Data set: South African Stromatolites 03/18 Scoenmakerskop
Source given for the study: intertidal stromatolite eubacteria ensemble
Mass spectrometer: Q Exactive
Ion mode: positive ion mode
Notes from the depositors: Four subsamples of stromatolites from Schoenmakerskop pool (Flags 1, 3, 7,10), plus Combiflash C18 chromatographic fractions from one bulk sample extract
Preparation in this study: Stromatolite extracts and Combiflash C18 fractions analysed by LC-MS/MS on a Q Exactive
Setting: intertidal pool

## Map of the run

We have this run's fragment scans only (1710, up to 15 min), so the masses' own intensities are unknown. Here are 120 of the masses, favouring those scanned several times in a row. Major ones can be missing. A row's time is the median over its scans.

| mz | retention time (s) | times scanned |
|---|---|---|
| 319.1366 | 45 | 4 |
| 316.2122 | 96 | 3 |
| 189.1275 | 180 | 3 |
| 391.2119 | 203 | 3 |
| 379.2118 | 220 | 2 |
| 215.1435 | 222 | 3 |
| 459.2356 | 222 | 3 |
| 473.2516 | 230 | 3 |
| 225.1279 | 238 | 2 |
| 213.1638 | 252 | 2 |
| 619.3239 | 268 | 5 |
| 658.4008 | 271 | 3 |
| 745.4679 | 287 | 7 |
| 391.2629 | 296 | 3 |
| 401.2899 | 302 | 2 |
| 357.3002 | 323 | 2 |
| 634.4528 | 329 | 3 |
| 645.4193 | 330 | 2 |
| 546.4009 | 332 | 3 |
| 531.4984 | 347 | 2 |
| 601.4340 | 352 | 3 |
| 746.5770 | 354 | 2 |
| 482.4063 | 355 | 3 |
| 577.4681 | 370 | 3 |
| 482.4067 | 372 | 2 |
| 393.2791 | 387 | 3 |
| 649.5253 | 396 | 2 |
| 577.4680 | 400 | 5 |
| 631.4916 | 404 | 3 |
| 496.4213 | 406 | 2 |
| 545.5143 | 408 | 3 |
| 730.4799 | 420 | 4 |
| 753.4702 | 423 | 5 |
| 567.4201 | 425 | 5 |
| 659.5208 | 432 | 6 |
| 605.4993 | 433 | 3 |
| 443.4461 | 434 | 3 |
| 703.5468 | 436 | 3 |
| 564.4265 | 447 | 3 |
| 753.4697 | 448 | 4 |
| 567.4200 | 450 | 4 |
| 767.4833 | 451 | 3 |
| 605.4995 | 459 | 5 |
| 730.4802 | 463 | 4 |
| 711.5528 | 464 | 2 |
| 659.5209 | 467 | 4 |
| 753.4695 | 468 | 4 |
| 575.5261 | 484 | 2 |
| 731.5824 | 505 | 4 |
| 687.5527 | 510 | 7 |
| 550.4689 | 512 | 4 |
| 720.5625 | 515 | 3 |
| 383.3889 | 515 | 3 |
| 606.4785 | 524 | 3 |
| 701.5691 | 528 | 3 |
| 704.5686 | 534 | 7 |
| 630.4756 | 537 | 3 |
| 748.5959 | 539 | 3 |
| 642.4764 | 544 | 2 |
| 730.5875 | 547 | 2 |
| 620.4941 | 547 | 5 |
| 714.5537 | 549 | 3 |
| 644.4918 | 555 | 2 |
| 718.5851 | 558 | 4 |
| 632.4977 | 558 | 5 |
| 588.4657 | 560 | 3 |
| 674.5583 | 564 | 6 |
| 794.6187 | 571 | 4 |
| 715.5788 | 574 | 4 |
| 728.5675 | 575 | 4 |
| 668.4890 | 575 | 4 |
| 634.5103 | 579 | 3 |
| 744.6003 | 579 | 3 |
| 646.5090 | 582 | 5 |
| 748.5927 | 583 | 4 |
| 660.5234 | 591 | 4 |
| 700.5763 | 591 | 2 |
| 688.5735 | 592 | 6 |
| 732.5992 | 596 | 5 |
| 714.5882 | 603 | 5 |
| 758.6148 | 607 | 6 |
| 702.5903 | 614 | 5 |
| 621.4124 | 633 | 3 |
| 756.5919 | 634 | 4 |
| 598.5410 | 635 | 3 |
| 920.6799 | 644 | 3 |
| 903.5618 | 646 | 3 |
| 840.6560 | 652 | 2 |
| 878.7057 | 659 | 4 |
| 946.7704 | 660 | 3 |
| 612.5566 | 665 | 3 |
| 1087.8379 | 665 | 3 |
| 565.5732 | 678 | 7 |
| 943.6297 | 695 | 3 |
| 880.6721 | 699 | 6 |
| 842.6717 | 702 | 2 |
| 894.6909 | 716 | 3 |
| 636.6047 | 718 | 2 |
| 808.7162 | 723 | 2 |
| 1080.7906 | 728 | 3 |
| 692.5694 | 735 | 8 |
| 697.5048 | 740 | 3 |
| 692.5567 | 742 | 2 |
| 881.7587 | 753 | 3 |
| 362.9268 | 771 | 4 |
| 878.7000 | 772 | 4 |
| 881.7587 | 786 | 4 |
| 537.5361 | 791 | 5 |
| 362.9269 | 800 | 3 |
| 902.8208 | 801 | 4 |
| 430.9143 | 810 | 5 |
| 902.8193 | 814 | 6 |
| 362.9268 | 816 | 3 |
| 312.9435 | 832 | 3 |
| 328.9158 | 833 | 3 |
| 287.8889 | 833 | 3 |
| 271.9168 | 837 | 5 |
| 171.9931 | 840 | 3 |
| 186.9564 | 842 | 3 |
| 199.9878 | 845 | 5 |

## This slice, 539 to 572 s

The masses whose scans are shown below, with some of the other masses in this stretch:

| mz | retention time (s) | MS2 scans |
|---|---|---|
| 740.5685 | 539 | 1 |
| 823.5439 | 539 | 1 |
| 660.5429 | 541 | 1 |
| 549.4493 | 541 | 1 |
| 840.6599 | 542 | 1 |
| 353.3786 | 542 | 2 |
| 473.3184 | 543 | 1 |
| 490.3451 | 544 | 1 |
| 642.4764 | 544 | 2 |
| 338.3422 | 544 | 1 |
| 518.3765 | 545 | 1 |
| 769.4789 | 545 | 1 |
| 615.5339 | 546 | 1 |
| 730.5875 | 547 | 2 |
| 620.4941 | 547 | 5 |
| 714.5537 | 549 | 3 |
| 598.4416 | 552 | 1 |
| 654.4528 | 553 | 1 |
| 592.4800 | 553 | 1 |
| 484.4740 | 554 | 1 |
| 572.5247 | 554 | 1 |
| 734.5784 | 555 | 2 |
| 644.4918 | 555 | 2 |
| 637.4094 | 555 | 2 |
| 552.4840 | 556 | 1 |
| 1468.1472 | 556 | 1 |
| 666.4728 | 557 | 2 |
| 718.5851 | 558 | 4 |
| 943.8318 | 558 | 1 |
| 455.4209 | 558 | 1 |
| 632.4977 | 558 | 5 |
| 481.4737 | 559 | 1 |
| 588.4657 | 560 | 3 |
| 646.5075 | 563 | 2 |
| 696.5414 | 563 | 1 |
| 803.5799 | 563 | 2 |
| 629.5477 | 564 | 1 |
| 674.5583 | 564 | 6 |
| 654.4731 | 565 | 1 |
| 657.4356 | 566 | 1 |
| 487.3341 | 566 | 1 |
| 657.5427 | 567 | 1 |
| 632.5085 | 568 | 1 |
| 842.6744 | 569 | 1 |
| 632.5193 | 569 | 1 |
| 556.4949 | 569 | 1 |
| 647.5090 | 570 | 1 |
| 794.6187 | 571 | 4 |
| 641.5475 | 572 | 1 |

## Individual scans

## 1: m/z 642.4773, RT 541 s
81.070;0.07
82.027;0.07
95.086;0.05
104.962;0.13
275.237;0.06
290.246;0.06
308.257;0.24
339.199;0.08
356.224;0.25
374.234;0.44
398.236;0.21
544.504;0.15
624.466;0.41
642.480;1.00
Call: Precursor loses H2O to 624.466. Small ions: 95.086 C7H11+, 81.070 C6H9+.

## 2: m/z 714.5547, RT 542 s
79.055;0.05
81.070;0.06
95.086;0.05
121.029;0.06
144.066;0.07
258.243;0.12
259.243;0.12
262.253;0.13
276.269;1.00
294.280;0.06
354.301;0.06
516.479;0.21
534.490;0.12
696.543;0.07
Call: Ion C40H76NO9+, likely [M+H]+ of C40H75NO9; structure open. (p = 0.93). Class: Sphingolipids.
Peak formulas, by exact mass: 696.543 = C40H74NO8+ | 534.490 = C34H64NO3+ | 516.479 = C34H62NO2+ | 354.301 = C21H40NO3+ | 294.280 = C19H36NO+ | 276.269 = C19H34N+ | 262.253 = C18H32N+ | 259.243 = C19H31+ | 258.243 = C15H32NO2+ | 144.066 = C6H10NO3+ | 121.029 = C7H5O2+ | 95.086 = C7H11+ | 81.070 = C6H9+ | 79.055 = C6H7+

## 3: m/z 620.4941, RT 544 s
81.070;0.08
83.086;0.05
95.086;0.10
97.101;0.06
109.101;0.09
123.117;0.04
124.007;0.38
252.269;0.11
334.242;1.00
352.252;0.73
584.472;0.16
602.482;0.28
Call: Tentatively Sulfobacin A, CC(C)CCCCCCCCCCCC(O)CC(=O)NC(CS(=O)(=O)O)C(O)CCCCCCCCCCCC(C)C or a related isomer (C34H69NO6S, [M+H]+). (p = 0.54). Class: Fatty Acyls.
Peak formulas, by exact mass: 602.482 = C34H68NO5S+ | 584.472 = C34H66NO4S+ | 352.252 = C17H38NO4S+ | 334.242 = C17H36NO3S+ | 252.269 = C17H34N+ | 124.007 = C2H6NO3S+ | 109.101 = C8H13+ | 97.101 = C7H13+ | 95.086 = C7H11+ | 83.086 = C6H11+ | 81.070 = C6H9+

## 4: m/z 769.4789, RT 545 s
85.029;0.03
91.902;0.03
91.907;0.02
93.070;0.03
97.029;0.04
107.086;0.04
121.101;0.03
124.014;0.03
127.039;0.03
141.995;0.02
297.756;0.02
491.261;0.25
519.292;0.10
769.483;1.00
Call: Small ions: 127.039 C6H7O3+, 107.086 C8H11+, 97.029 C5H5O2+, 93.070 C7H9+, 85.029 C4H5O2+.

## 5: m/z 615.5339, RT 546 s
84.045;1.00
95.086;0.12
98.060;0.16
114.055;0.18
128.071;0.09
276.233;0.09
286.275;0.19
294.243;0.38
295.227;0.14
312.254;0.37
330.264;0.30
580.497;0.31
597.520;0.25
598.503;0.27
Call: Precursor loses H2O + NH3 to 580.497. Tentative formulas, best first: C35H71N2O6+ 0.72. The first would be C35H70N2O6 as [M+H]+. Assuming C35H71N2O6+: assigned product ions: 598.503 C35H68NO6+, 597.520 C35H69N2O5+, 580.497 C35H66NO5+, 330.264 C18H36NO4+, 312.254 C18H34NO3+, 295.227 C18H31O3+, 294.243 C18H32NO2+, 286.275 C17H36NO2+, 276.233 C18H30NO+, 128.071 C6H10NO2+, 114.055 C5H8NO2+, 98.060 C5H8NO+, 95.086 C7H11+, 84.045 C4H6NO+.

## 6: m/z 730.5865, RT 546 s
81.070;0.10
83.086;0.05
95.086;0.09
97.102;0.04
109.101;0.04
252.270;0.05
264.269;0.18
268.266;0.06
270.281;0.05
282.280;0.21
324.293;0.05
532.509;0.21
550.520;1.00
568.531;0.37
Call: Ion C41H80NO9+, likely [M+H]+ of C41H79NO9; structure open. (p = 0.89).
Peak formulas, by exact mass: 568.531 = C35H70NO4+ | 550.520 = C35H68NO3+ | 532.509 = C35H66NO2+ | 282.280 = C18H36NO+ | 270.281 = C17H36NO+ | 264.269 = C18H34N+ | 95.086 = C7H11+ | 83.086 = C6H11+ | 81.070 = C6H9+

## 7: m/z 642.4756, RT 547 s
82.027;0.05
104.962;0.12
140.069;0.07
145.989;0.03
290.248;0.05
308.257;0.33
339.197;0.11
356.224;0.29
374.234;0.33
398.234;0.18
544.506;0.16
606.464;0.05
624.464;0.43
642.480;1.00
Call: Comes out with scan 3, and the two masses fit one molecule, C34H69NO6S, as [M+H]+ there and [M+Na]+ here. Going by this scan only: Precursor loses H2O to 624.464. Tentative formulas, best first: C34H69NNaO6S+ 0.09.

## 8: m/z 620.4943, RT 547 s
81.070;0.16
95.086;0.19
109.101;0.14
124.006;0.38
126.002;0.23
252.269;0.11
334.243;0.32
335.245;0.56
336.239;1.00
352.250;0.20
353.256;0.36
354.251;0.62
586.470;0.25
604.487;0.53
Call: Ion C34H70NO6S+, likely [M+H]+ of C34H69NO6S; structure open. (p = 0.82). Class: Fatty Acyls. A better scan would help confirm this.
Structure candidates for C34H69NO6S [M+H]+, most likely first: Sulfobacin A, CC(C)CCCCCCCCCCCC(O)CC(=O)NC(CS(=O)(=O)O)C(O)CCCCCCCCCCCC(C)C (0.34) | CCCCCCCCCCCCCCCC(O)C(=O)NC(CS(=O)(=O)O)C(O)CCCCCCCCCCCCCC (0.06) | something else (0.60)
Peak formulas, by exact mass: 352.250 = C17H38NO4S+ | 336.239 = C16H34NO6+ | 335.245 = C20H33NO3+• | 334.243 = C17H36NO3S+ | 252.269 = C17H34N+ | 126.002 = CH4NO6+ | 124.006 = C2H6NO3S+ | 109.101 = C8H13+ | 95.086 = C7H11+ | 81.070 = C6H9+

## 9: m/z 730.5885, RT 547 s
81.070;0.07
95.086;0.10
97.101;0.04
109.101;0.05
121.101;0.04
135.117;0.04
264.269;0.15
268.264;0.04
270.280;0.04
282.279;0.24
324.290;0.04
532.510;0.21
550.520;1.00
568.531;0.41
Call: Ion C41H80NO9+, likely [M+H]+ of C41H79NO9; structure open. (p = 0.89).
Peak formulas, by exact mass: 568.531 = C35H70NO4+ | 550.520 = C35H68NO3+ | 532.510 = C35H66NO2+ | 324.290 = C20H38NO2+ | 282.279 = C18H36NO+ | 270.280 = C17H36NO+ | 268.264 = C17H34NO+ | 264.269 = C18H34N+ | 135.117 = C10H15+ | 109.101 = C8H13+ | 97.101 = C7H13+ | 95.086 = C7H11+ | 81.070 = C6H9+

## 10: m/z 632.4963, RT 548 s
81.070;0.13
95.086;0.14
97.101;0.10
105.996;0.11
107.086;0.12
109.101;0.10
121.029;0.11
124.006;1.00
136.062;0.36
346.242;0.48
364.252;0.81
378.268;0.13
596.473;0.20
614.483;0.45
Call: Precursor loses 2 H2O to 596.473. Small ions: 136.062 C5H6N5+, 109.101 C8H13+, 107.086 C8H11+, 97.101 C7H13+, 95.086 C7H11+, 81.070 C6H9+.

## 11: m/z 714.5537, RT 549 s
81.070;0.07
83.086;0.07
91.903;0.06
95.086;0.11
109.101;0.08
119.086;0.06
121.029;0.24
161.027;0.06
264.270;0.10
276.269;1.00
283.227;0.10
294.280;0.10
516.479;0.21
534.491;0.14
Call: Best ion formula, uncertain: C40H76NO9+. (p = 0.81). Class: Sphingolipids.
Peak formulas, by exact mass: 534.491 = C34H64NO3+ | 516.479 = C34H62NO2+ | 294.280 = C19H36NO+ | 283.227 = C17H31O3+ | 276.269 = C19H34N+ | 264.270 = C18H34N+ | 121.029 = C7H5O2+ | 119.086 = C9H11+ | 109.101 = C8H13+ | 95.086 = C7H11+ | 83.086 = C6H11+ | 81.070 = C6H9+

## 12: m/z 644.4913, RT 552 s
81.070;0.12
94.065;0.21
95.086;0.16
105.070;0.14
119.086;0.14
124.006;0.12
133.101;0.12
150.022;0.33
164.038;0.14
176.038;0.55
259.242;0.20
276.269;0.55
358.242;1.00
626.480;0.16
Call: Best ion formula, uncertain: C36H70NO6S+. (p = 0.52).
Structure candidates for C36H69NO6S [M+H]+, most likely first: CCCCCCCCCCC=CCCC=CC(O)C(CS(=O)(=O)O)NC(=O)C(O)CCCCCCCCCCCCCCC (0.09) | CC(C)CCCCCCCC=CCCC=CC(O)C(CS(=O)(=O)O)NC(=O)CC(O)CCCCCCCCCCCC(C)C (in silico) (0.06) | something else (0.85)
Peak formulas, by exact mass: 626.480 = C36H68NO5S+ | 358.242 = C19H36NO3S+ | 276.269 = C19H34N+ | 259.242 = C19H31+ | 176.038 = C6H10NO3S+ | 164.038 = C5H10NO3S+ | 150.022 = C4H8NO3S+ | 133.101 = C10H13+ | 124.006 = C2H6NO3S+ | 119.086 = C9H11+ | 105.070 = C8H9+ | 95.086 = C7H11+ | 94.065 = C6H8N+ | 81.070 = C6H9+

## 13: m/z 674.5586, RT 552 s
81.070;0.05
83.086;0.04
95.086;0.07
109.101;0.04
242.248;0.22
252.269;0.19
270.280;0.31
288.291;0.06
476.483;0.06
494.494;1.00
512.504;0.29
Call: Ion C38H76NO8+, likely [M+H]+ of C38H75NO8; structure open. (p = 0.98). Class: Sphingolipids.
Peak formulas, by exact mass: 512.504 = C32H66NO3+ | 494.494 = C32H64NO2+ | 476.483 = C32H62NO+ | 288.291 = C17H38NO2+ | 270.280 = C17H36NO+ | 252.269 = C17H34N+ | 242.248 = C15H32NO+ | 109.101 = C8H13+ | 95.086 = C7H11+ | 83.086 = C6H11+ | 81.070 = C6H9+

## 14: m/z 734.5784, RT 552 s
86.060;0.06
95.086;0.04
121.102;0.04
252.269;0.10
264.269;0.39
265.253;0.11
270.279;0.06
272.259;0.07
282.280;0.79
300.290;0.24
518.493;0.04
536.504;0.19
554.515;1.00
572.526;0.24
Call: Ion C40H80NO10+, likely [M+H]+ of C40H79NO10; structure open. (p = 0.99). Class: Sphingolipids.
Peak formulas, by exact mass: 572.526 = C34H70NO5+ | 554.515 = C34H68NO4+ | 536.504 = C34H66NO3+ | 300.290 = C18H38NO2+ | 282.280 = C18H36NO+ | 272.259 = C16H34NO2+ | 270.279 = C17H36NO+ | 265.253 = C18H33O+ | 264.269 = C18H34N+ | 252.269 = C17H34N+ | 95.086 = C7H11+ | 86.060 = C4H8NO+

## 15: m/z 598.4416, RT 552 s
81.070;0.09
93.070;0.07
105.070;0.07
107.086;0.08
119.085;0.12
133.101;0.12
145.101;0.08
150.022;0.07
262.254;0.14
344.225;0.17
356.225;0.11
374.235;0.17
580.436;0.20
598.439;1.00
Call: Small ions: 145.101 C11H13+, 133.101 C10H13+, 119.085 C9H11+, 107.086 C8H11+, 105.070 C8H9+, 93.070 C7H9+, 81.070 C6H9+.

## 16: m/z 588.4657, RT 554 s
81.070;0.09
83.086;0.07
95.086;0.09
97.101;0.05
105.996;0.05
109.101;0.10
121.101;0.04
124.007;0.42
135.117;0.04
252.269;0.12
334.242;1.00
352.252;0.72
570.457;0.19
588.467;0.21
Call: Tentatively CCCCCCC=CCCCCCCCC(=O)NC(CS(=O)(=O)O)C(O)CCCCCCCCCCCCCC or a related isomer (C33H65NO5S, [M+H]+). (p = 0.58). Class: Fatty Acyls.
Peak formulas, by exact mass: 588.467 = precursor | 570.457 = C33H64NO4S+ | 352.252 = C17H38NO4S+ | 334.242 = C17H36NO3S+ | 252.269 = C17H34N+ | 124.007 = C2H6NO3S+ | 109.101 = C8H13+ | 105.996 = C2H4NO2S+ | 97.101 = C7H13+ | 95.086 = C7H11+ | 83.086 = C6H11+ | 81.070 = C6H9+

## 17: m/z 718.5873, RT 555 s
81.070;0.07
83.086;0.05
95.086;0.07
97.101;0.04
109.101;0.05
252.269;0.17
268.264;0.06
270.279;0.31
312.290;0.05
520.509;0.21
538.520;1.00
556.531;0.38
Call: Ion C40H80NO9+, likely [M+H]+ of C40H79NO9; structure open. (p = 0.96).
Peak formulas, by exact mass: 556.531 = C34H70NO4+ | 538.520 = C34H68NO3+ | 520.509 = C34H66NO2+ | 312.290 = C19H38NO2+ | 270.279 = C17H36NO+ | 268.264 = C17H34NO+ | 252.269 = C17H34N+ | 109.101 = C8H13+ | 97.101 = C7H13+ | 95.086 = C7H11+ | 83.086 = C6H11+ | 81.070 = C6H9+

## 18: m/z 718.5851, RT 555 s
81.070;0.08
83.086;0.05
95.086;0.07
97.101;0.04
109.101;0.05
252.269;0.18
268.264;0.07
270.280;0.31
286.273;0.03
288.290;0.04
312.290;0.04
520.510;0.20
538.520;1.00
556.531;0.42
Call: Ion C40H80NO9+, likely [M+H]+ of C40H79NO9; structure open. (p = 0.96).
Peak formulas, by exact mass: 556.531 = C34H70NO4+ | 538.520 = C34H68NO3+ | 520.510 = C34H66NO2+ | 312.290 = C19H38NO2+ | 288.290 = C17H38NO2+ | 270.280 = C17H36NO+ | 268.264 = C17H34NO+ | 252.269 = C17H34N+ | 109.101 = C8H13+ | 97.101 = C7H13+ | 95.086 = C7H11+ | 83.086 = C6H11+ | 81.070 = C6H9+

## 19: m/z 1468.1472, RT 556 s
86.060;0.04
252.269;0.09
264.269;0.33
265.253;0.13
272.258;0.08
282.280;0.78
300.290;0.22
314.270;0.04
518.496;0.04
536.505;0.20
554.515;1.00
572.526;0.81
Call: Elutes with scan 14, and together they fit one molecule, C40H79NO10, as [M+H]+ there and [2M+H]+ here. So this ion is probably C80H159N2O20+.

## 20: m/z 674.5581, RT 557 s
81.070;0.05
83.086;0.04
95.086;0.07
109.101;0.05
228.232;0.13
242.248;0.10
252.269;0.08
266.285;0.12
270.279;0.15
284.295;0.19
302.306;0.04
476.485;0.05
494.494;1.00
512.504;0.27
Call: Likely the lipid HexCer 32:0;O2 (C38H75NO8, [M+H]+). (p = 0.75).
Peak formulas, by exact mass: 512.504 = C32H66NO3+ | 494.494 = C32H64NO2+ | 476.485 = C32H62NO+ | 284.295 = C18H38NO+ | 270.279 = C17H36NO+ | 266.285 = C18H36N+ | 252.269 = C17H34N+ | 242.248 = C15H32NO+ | 228.232 = C14H30NO+ | 109.101 = C8H13+ | 95.086 = C7H11+ | 81.070 = C6H9+

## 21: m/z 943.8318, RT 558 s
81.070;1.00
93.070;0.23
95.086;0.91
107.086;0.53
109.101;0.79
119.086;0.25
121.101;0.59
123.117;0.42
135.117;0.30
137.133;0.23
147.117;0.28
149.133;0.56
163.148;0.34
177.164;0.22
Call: Small ions: 163.148 C12H19+, 149.133 C11H17+, 147.117 C11H15+, 137.133 C10H17+, 135.117 C10H15+, 123.117 C9H15+, 119.086 C9H11+, 109.101 C8H13+, 107.086 C8H11+, 95.086 C7H11+, 93.070 C7H9+, 81.070 C6H9+.

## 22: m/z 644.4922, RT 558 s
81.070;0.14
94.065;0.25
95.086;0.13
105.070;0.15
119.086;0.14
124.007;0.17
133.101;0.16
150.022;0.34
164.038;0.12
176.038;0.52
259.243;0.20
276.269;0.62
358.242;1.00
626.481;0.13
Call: Best ion formula, uncertain: C36H70NO6S+. (p = 0.52).
Structure candidates for C36H69NO6S [M+H]+, most likely first: CCCCCCCCCCC=CCCC=CC(O)C(CS(=O)(=O)O)NC(=O)C(O)CCCCCCCCCCCCCCC (0.09) | CC(C)CCCCCCCC=CCCC=CC(O)C(CS(=O)(=O)O)NC(=O)CC(O)CCCCCCCCCCCC(C)C (in silico) (0.06) | something else (0.85)
Peak formulas, by exact mass: 626.481 = C36H68NO5S+ | 358.242 = C19H36NO3S+ | 276.269 = C19H34N+ | 259.243 = C19H31+ | 176.038 = C6H10NO3S+ | 164.038 = C5H10NO3S+ | 150.022 = C4H8NO3S+ | 133.101 = C10H13+ | 124.007 = C2H6NO3S+ | 119.086 = C9H11+ | 105.070 = C8H9+ | 95.086 = C7H11+ | 94.065 = C6H8N+ | 81.070 = C6H9+

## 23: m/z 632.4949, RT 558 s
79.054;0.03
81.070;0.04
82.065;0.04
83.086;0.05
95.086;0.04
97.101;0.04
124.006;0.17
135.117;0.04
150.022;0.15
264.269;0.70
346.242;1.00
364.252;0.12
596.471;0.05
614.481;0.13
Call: Small ions: 83.086 C6H11+. Tentative formulas, best first: C35H70NO6S+ 0.24.

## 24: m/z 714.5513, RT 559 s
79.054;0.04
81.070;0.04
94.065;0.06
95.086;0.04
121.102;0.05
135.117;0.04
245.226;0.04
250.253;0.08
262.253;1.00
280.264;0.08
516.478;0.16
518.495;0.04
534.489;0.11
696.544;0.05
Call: Tentatively the lipid HexCer 34:2;O3 (C40H75NO9, [M+H]+). (p = 0.63).
Peak formulas, by exact mass: 696.544 = C40H74NO8+ | 534.489 = C34H64NO3+ | 516.478 = C34H62NO2+ | 280.264 = C18H34NO+ | 262.253 = C18H32N+ | 250.253 = C17H32N+ | 245.226 = C18H29+ | 135.117 = C10H15+ | 95.086 = C7H11+ | 94.065 = C6H8N+

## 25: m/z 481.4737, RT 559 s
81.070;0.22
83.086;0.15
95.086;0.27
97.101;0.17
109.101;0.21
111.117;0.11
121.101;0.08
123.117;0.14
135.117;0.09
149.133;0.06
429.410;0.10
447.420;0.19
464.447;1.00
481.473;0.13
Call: Best formula C30H60N2O2 as [M+H]+; not identified further.
Peak formulas, by exact mass: 481.473 = precursor | 464.447 = C30H58NO2+ | 149.133 = C11H17+ | 135.117 = C10H15+ | 123.117 = C9H15+ | 111.117 = C8H15+ | 109.101 = C8H13+ | 97.101 = C7H13+ | 95.086 = C7H11+ | 83.086 = C6H11+ | 81.070 = C6H9+

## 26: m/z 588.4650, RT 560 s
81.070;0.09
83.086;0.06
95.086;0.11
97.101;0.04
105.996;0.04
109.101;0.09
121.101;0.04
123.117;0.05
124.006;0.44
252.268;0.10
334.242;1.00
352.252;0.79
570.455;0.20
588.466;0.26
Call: Tentatively CCCCCCC=CCCCCCCCC(=O)NC(CS(=O)(=O)O)C(O)CCCCCCCCCCCCCC or a related isomer (C33H65NO5S, [M+H]+). (p = 0.58). Class: Fatty Acyls.
Peak formulas, by exact mass: 588.466 = precursor | 570.455 = C33H64NO4S+ | 352.252 = C17H38NO4S+ | 334.242 = C17H36NO3S+ | 252.268 = C17H34N+ | 124.006 = C2H6NO3S+ | 123.117 = C9H15+ | 109.101 = C8H13+ | 97.101 = C7H13+ | 95.086 = C7H11+ | 83.086 = C6H11+ | 81.070 = C6H9+

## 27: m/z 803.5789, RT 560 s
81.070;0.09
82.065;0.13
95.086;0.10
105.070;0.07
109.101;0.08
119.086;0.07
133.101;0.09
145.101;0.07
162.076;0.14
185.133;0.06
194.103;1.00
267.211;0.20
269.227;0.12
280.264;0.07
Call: Small ions: 145.101 C11H13+, 133.101 C10H13+, 119.086 C9H11+, 109.101 C8H13+, 105.070 C8H9+, 95.086 C7H11+, 82.065 C5H8N+, 81.070 C6H9+.

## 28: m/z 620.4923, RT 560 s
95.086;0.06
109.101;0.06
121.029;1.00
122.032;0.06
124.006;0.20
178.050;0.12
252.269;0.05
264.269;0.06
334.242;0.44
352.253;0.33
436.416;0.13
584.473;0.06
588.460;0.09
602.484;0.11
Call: Best ion formula, uncertain: C34H70NO6S+. (p = 0.65). Class: Fatty Acyls.
Structure candidates for C34H69NO6S [M+H]+, most likely first: Sulfobacin A, CC(C)CCCCCCCCCCCC(O)CC(=O)NC(CS(=O)(=O)O)C(O)CCCCCCCCCCCC(C)C (0.21) | CCCCCCCCCCCCCCCC(O)C(=O)NC(CS(=O)(=O)O)C(O)CCCCCCCCCCCCCC (0.06) | something else (0.73)
Peak formulas, by exact mass: 602.484 = C34H68NO5S+ | 584.473 = C34H66NO4S+ | 436.416 = C28H54NO2+ | 352.253 = C17H38NO4S+ | 334.242 = C17H36NO3S+ | 264.269 = C18H34N+ | 252.269 = C17H34N+ | 124.006 = C2H6NO3S+ | 121.029 = C7H5O2+ | 109.101 = C8H13+ | 95.086 = C7H11+

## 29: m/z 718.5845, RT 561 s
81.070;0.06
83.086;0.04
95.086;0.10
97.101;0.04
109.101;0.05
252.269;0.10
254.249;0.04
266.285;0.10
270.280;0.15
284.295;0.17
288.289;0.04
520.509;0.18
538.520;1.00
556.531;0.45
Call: Ion C40H80NO9+, likely [M+H]+ of C40H79NO9; structure open. (p = 0.94).
Peak formulas, by exact mass: 556.531 = C34H70NO4+ | 538.520 = C34H68NO3+ | 520.509 = C34H66NO2+ | 288.289 = C17H38NO2+ | 284.295 = C18H38NO+ | 270.280 = C17H36NO+ | 266.285 = C18H36N+ | 252.269 = C17H34N+ | 109.101 = C8H13+ | 95.086 = C7H11+ | 83.086 = C6H11+ | 81.070 = C6H9+

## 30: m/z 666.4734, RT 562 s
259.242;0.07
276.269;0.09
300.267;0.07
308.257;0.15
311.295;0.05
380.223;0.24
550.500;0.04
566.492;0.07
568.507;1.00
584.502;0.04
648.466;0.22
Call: Best ion formula, uncertain: C41H64NO6+. A better scan would help confirm this. Much of the strong signal is not assigned to this ion.

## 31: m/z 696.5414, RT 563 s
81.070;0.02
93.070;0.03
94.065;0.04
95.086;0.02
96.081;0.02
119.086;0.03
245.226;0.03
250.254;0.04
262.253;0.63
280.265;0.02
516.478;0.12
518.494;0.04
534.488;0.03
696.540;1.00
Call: Appears at about the same time as scan 20, and the two masses fit one molecule, C38H75NO8, as [M+H]+ there and [M+Na]+ here. From this scan alone: Tentatively the lipid HexCer 34:3;O2 (C40H73NO8, [M+H]+). (p = 0.55).
Peak formulas, by exact mass: 696.540 = precursor | 534.488 = C34H64NO3+ | 518.494 = C34H64NO2+ | 516.478 = C34H62NO2+ | 262.253 = C18H32N+ | 250.254 = C17H32N+ | 245.226 = C18H29+ | 119.086 = C9H11+ | 94.065 = C6H8N+ | 93.070 = C7H9+

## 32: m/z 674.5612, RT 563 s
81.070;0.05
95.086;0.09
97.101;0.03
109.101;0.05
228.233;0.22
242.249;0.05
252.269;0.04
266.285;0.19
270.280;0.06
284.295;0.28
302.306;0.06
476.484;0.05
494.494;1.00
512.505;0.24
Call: Likely the lipid HexCer 32:0;O2 (C38H75NO8, [M+H]+). (p = 0.76).
Peak formulas, by exact mass: 512.505 = C32H66NO3+ | 494.494 = C32H64NO2+ | 476.484 = C32H62NO+ | 302.306 = C18H40NO2+ | 284.295 = C18H38NO+ | 270.280 = C17H36NO+ | 266.285 = C18H36N+ | 242.249 = C15H32NO+ | 228.233 = C14H30NO+ | 109.101 = C8H13+ | 95.086 = C7H11+ | 81.070 = C6H9+

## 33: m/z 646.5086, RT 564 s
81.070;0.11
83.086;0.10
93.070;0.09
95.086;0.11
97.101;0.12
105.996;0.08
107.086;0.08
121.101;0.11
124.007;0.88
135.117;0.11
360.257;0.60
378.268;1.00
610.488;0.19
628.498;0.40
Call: Ion C36H72NO6S+, likely [M+H]+ of C36H71NO6S; structure open. (p = 0.82).
Structure candidates for C36H71NO6S [M+H]+, most likely first: CC(C)CCCCCCCCCCCC=CC(O)C(CS(=O)(=O)O)NC(=O)CC(O)CCCCCCCCCCCC(C)C (in silico) (0.15) | CCCCCCCCCCCCCCC=CC(O)C(CS(=O)(=O)O)NC(=O)C(O)CCCCCCCCCCCCCCC (0.05) | something else (0.80)
Peak formulas, by exact mass: 628.498 = C36H70NO5S+ | 610.488 = C36H68NO4S+ | 378.268 = C19H40NO4S+ | 360.257 = C19H38NO3S+ | 135.117 = C10H15+ | 124.007 = C2H6NO3S+ | 107.086 = C8H11+ | 105.996 = C2H4NO2S+ | 97.101 = C7H13+ | 95.086 = C7H11+ | 93.070 = C7H9+ | 83.086 = C6H11+ | 81.070 = C6H9+

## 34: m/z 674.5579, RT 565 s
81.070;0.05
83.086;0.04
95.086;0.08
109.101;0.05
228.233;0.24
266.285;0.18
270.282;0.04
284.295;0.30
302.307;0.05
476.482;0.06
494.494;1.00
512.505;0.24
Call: Likely the lipid HexCer 32:0;O2 (C38H75NO8, [M+H]+). (p = 0.76).
Peak formulas, by exact mass: 512.505 = C32H66NO3+ | 494.494 = C32H64NO2+ | 476.482 = C32H62NO+ | 302.307 = C18H40NO2+ | 284.295 = C18H38NO+ | 266.285 = C18H36N+ | 228.233 = C14H30NO+ | 109.101 = C8H13+ | 95.086 = C7H11+ | 81.070 = C6H9+

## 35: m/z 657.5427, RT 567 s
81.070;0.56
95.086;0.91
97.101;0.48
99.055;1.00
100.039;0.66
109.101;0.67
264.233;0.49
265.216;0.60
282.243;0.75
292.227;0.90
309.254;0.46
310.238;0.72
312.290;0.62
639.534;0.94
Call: Ion C37H73N2O7+, likely [M+H]+ of C37H72N2O7; structure open. (p = 0.77).
Peak formulas, by exact mass: 639.534 = C37H71N2O6+ | 312.290 = C19H38NO2+ | 310.238 = C18H32NO3+ | 309.254 = C18H33N2O2+ | 292.227 = C18H30NO2+ | 282.243 = C17H32NO2+ | 265.216 = C17H29O2+ | 264.233 = C17H30NO+ | 109.101 = C8H13+ | 100.039 = C4H6NO2+ | 99.055 = C4H7N2O+ | 97.101 = C7H13+ | 95.086 = C7H11+ | 81.070 = C6H9+

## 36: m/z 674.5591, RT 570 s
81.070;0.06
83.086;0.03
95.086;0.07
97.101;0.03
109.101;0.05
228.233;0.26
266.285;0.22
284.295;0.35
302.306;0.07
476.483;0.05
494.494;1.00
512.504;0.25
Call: Likely the lipid HexCer 32:0;O2 (C38H75NO8, [M+H]+). (p = 0.76).
Peak formulas, by exact mass: 512.504 = C32H66NO3+ | 494.494 = C32H64NO2+ | 476.483 = C32H62NO+ | 302.306 = C18H40NO2+ | 284.295 = C18H38NO+ | 266.285 = C18H36N+ | 228.233 = C14H30NO+ | 109.101 = C8H13+ | 95.086 = C7H11+ | 81.070 = C6H9+

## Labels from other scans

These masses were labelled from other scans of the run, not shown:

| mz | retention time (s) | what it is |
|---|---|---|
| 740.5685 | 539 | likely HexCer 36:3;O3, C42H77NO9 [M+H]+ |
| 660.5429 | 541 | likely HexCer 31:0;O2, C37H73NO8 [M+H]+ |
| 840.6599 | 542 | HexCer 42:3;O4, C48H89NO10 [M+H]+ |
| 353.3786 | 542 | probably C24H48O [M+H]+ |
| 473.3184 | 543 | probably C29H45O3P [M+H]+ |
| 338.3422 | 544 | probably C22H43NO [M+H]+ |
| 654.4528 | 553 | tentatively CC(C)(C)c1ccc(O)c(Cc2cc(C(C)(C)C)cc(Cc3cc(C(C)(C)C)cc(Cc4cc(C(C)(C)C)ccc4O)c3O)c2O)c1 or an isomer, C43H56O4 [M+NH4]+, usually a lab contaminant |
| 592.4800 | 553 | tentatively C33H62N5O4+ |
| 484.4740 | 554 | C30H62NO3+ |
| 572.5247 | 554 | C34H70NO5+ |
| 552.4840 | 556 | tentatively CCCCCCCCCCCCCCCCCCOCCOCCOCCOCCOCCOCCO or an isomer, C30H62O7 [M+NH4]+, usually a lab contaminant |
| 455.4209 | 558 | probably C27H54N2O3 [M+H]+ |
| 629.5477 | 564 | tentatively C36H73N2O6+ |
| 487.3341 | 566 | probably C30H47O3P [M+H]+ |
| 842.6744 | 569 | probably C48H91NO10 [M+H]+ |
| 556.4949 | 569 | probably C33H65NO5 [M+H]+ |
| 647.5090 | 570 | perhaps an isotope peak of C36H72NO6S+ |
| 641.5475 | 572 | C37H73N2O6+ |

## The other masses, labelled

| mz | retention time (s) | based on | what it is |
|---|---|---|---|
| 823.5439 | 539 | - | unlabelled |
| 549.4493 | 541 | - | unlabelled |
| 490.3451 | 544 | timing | probably [M+NH4]+ of the molecule that gives 473.3184 (C29H45O3P) |
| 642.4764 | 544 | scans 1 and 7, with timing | probably [M+Na]+ of the molecule that gives 620.4941 (tentatively Sulfobacin A or an isomer) |
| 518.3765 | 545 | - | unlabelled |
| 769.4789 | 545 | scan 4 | unlabelled |
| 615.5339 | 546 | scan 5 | unlabelled |
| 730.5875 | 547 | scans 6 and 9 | probably C41H79NO9 [M+H]+ |
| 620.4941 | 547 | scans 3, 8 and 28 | tentatively Sulfobacin A or an isomer, C34H69NO6S [M+H]+ |
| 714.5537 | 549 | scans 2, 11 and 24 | tentatively HexCer 34:2;O3, C40H75NO9 [M+H]+ |
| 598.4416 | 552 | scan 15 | unlabelled |
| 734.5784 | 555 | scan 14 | probably C40H79NO10 [M+H]+ |
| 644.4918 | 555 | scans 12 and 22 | tentatively C36H70NO6S+ |
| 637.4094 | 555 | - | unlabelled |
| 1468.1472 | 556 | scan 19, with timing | probably [2M+H]+ of the molecule that gives 734.5784 (C40H79NO10) |
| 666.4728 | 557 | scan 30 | tentatively C41H64NO6+ (the spectrum may be mixed) |
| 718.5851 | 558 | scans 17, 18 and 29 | probably C40H79NO9 [M+H]+ |
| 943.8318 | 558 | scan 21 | unlabelled |
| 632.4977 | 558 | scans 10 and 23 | unlabelled |
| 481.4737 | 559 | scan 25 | probably C30H60N2O2 [M+H]+ |
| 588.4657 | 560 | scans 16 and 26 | tentatively CCCCCCC=CCCCCCCCC(=O)NC(CS(=O)(=O)O)C(O)CCCCCCCCCCCCCC or an isomer, C33H65NO5S [M+H]+ |
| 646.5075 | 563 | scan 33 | probably C36H71NO6S [M+H]+ |
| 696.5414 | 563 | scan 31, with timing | tentatively HexCer 34:3;O2, C40H73NO8 [M+H]+, though it may just be [M+Na]+ of the molecule that gives 674.5583 (likely HexCer 32:0;O2) |
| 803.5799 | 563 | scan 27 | unlabelled |
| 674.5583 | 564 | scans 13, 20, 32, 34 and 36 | likely HexCer 32:0;O2, C38H75NO8 [M+H]+ |
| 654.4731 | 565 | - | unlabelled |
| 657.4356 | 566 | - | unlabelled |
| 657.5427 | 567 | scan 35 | probably C37H72N2O7 [M+H]+ |
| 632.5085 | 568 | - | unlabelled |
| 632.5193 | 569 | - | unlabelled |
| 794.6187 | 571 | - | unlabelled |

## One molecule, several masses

- At 543 s, 2 masses probably come from one molecule, C29H45O3P: 473.3184 [M+H]+ and 490.3451 [M+NH4]+.
- At 547 s, 2 masses probably come from one molecule, tentatively Sulfobacin A or an isomer (C34H69NO6S): 620.4941 [M+H]+ and 642.4764 [M+Na]+.
- At 555 s, 2 masses probably come from one molecule, C40H79NO10: 734.5784 [M+H]+ and 1468.1472 [2M+H]+.